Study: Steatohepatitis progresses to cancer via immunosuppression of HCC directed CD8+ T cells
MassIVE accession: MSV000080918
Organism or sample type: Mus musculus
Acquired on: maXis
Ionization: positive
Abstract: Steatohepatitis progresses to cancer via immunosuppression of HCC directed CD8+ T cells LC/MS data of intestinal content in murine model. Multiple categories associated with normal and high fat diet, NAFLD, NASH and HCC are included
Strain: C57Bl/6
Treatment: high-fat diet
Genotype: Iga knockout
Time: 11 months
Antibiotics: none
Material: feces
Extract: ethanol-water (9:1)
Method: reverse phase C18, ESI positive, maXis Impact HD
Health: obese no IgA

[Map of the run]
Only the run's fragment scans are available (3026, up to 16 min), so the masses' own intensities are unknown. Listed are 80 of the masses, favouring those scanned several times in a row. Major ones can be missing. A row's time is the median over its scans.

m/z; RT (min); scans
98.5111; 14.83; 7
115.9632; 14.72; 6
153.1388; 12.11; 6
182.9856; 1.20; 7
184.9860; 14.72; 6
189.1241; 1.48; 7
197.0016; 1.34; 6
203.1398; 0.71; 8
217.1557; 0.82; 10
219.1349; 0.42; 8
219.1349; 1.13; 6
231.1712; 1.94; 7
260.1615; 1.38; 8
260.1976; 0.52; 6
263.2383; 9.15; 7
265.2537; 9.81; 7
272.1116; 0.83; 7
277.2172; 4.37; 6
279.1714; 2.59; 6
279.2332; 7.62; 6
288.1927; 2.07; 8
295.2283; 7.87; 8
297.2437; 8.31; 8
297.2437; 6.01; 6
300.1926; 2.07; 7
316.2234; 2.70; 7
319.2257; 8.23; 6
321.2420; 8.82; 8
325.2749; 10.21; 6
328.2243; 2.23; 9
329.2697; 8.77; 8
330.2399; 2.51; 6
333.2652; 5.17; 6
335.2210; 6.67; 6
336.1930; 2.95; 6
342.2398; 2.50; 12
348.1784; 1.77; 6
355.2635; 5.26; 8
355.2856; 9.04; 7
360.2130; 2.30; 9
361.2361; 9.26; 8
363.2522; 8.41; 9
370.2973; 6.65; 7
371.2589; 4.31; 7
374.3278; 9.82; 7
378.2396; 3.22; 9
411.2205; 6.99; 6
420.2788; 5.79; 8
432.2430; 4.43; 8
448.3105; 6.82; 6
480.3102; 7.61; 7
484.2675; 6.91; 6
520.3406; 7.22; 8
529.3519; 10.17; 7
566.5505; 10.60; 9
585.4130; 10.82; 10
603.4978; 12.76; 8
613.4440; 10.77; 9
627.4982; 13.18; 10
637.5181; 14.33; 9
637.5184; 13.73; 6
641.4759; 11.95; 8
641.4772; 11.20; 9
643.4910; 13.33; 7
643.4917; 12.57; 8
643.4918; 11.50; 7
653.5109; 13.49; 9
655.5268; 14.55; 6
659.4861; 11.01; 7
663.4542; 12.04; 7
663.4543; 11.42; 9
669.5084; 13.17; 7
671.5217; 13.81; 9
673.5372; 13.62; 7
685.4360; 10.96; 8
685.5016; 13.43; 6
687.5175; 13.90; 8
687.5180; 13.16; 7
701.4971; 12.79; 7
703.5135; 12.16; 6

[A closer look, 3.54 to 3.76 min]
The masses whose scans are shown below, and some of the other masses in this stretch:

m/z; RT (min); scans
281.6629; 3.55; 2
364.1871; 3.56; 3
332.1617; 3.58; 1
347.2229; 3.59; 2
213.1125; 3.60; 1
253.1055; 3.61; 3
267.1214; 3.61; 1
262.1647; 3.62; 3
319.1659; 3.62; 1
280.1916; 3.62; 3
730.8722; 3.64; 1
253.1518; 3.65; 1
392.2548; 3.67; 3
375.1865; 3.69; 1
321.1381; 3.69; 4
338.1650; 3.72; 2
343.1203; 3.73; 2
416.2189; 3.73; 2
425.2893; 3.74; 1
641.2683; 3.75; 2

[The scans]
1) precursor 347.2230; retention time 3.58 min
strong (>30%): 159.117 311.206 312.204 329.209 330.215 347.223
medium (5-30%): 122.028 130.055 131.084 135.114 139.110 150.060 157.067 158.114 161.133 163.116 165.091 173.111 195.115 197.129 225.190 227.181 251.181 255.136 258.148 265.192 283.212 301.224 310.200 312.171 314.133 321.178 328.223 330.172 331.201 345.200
The ion is C21H31O4+.

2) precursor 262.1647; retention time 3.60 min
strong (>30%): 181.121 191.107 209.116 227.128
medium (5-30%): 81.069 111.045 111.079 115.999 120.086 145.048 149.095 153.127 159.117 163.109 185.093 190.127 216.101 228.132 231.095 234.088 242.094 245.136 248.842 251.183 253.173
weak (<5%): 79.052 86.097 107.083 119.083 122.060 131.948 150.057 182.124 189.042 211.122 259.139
The ion is C12H24NO5+. This scan alone may not settle the call. Estimated probability 0.97.
Peaks: 227.128 = C12H19O4+ (H2O + NH3 lost); 209.116 = C12H17O3+ (2 H2O + NH3 lost); 191.107 = C12H15O2+; 153.127 = C10H17O+; 149.095 = C10H13O+; 111.045 = C6H7O2+; 81.069 = C6H9+

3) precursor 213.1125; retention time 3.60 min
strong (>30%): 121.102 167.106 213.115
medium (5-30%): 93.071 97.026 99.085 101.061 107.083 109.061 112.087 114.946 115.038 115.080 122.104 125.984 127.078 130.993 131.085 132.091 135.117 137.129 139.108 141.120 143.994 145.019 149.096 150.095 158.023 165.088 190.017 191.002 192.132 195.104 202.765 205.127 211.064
Losses from the precursor: CH2O2 to 167.106, CH2O2 + H2O to 149.096. Candidate ion formulas, none certain: C11H17O4+, score 0.83. The first would be C11H16O4 as [M+H]+. Under C11H17O4+: peaks explained: 167.106 C10H15O2+, 149.096 C10H13O+, 135.117 C10H15+, 131.085 C10H11+, 121.102 C9H13+, 115.038 C5H7O3+, 93.071 C7H9+.

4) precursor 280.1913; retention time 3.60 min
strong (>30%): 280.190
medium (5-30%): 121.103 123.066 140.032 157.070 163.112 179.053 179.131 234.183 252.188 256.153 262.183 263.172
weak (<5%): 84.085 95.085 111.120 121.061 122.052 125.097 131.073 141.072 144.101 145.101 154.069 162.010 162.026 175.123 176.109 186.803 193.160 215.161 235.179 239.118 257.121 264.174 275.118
Tentative composition C16H26NO3+. This scan alone may not settle the call.

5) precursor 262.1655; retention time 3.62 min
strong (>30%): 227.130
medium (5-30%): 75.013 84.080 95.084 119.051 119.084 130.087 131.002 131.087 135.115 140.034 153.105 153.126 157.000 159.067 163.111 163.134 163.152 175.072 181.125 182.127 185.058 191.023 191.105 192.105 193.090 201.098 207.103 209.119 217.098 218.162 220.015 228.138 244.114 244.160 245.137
The ion is C12H24NO5+. This scan alone may not settle the call.

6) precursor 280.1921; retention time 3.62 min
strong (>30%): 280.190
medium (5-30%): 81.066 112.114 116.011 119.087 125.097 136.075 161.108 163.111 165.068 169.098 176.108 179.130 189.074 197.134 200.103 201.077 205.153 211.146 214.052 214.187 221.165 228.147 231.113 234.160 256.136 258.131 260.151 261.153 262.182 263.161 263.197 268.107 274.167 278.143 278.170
Ion C16H26NO3+, likely [M+H]+ of C16H25NO3; structure open.

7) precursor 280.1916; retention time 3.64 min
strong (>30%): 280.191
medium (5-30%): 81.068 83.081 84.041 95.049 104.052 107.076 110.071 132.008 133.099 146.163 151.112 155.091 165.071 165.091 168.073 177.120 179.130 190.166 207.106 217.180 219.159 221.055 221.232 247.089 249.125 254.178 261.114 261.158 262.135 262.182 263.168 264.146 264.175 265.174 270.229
Ion C16H26NO3+, likely [M+H]+ of C16H25NO3; structure open.

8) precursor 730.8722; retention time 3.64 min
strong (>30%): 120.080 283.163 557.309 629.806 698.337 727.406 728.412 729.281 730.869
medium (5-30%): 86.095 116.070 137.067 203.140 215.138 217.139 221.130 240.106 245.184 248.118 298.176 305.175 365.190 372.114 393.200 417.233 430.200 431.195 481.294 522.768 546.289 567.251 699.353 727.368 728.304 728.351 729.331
By mass alone: 120.080 C8H10N+, 116.070 C5H10NO2+. Often a marker: 120.080 (phenylalanine immonium); isomers are possible.

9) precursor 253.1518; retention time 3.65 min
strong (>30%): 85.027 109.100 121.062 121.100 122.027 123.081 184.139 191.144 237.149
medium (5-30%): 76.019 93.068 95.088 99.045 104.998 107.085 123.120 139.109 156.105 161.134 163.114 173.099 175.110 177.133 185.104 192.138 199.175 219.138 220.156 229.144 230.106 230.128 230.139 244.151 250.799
By mass alone: 99.045 C5H7O2+.

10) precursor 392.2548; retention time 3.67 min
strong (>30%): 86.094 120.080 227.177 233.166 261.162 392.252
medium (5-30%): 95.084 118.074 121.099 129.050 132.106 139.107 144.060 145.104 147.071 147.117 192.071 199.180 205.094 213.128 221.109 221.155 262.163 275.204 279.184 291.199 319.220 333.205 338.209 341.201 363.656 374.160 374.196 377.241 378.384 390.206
Tentative composition C21H34N3O4+.

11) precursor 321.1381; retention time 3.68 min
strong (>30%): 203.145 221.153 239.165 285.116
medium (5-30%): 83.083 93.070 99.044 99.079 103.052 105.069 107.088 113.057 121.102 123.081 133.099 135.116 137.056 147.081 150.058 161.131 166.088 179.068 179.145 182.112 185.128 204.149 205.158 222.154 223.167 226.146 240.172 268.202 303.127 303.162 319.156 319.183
Losses from the precursor: H2O to 303.127, 2 H2O to 285.116. By mass alone: 121.102 C9H13+, 93.070 C7H9+. Candidate ion formulas, none certain: C14H25O6S+, score 0.11.

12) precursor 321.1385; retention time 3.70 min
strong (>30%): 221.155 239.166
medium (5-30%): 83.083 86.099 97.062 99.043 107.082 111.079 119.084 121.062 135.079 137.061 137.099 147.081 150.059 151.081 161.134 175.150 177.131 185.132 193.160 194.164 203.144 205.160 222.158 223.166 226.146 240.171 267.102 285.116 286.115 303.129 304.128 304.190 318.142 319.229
Losses from the precursor: 2 H2O to 285.116. By mass alone: 137.061 C8H9O2+.

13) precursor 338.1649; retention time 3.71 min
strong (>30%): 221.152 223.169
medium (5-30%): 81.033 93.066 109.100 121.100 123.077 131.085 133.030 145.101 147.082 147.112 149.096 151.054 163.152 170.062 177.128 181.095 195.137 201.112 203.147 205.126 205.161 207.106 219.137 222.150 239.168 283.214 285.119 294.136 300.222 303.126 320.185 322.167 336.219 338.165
Losses from the precursor: H2O + NH3 to 303.126. By mass alone: 147.112 C6H15N2O2+, 145.101 C11H13+.

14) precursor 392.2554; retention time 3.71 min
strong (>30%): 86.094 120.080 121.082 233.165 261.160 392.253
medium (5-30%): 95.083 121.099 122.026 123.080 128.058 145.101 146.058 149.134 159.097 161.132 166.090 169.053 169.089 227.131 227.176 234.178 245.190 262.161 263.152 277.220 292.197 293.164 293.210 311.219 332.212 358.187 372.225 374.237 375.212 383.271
[M+H]+ of C21H33N3O4; a weak lead is Phe-Leu-Leu, CC(C)CC(NC(=O)C(CC(C)C)NC(=O)C(N)Cc1ccccc1)C(=O)O or something close to it. Estimated probability 0.51.
Possible structures for C21H33N3O4 [M+H]+ (probability): Phe-Leu-Leu, CC(C)CC(NC(=O)C(CC(C)C)NC(=O)C(N)Cc1ccccc1)C(=O)O (0.08); Phe-Ile-Leu, CCC(C)C(NC(=O)C(N)Cc1ccccc1)C(=O)NC(CC(C)C)C(=O)O (0.05); something else (0.87)
Peaks: 392.253 = C21H34N3O4+ (precursor); 311.219 = C16H29N3O3+•; 293.210 = C18H29O3+ (C3H5N3O lost); 293.164 = C19H21N2O+; 263.152 = C15H21NO3+•; 261.160 = C15H21N2O2+; 245.190 = C17H25O+; 233.165 = C14H21N2O+; 227.176 = C12H23N2O2+; 227.131 = C15H17NO+•; 169.089 = C12H11N+•; 169.053 = C11H7NO+•; 161.132 = C12H17+; 145.101 = C11H13+; 123.080 = C8H11O+; 120.080 = C8H10N+

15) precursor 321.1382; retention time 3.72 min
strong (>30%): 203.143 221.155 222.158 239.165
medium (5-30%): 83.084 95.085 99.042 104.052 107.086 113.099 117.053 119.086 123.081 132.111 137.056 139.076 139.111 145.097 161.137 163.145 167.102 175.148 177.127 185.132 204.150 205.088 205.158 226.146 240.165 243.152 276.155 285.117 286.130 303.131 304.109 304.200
Losses from the precursor: 2 H2O to 285.117. By mass alone: 123.081 C8H11O+, 119.086 C9H11+, 107.086 C8H11+, 95.085 C7H11+.

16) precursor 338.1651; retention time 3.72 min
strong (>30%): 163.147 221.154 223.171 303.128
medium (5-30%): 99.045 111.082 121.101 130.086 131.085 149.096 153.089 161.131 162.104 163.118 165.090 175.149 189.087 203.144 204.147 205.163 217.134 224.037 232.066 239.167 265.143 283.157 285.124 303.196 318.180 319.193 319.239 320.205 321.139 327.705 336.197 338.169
Losses from the precursor: NH3 to 321.139, H2O + NH3 to 303.128. By mass alone: 131.085 C10H11+, 121.101 C9H13+, 99.045 C5H7O2+.

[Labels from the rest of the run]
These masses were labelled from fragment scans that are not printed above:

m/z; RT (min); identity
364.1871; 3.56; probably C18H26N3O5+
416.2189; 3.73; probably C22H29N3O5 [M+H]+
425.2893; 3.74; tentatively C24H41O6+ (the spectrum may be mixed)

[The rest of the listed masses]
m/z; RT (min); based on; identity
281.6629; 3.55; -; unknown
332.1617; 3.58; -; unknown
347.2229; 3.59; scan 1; probably C21H31O4+
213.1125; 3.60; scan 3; unknown
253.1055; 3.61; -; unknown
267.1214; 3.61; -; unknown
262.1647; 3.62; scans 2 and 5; probably C12H24NO5+
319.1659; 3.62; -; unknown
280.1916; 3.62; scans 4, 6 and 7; probably C16H25NO3 [M+H]+
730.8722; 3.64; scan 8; unknown
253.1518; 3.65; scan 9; unknown
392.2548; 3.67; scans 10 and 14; tentatively Phe-Leu-Leu or an isomer, C21H33N3O4 [M+H]+
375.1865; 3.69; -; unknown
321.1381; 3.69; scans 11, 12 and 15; unknown
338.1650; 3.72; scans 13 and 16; unknown
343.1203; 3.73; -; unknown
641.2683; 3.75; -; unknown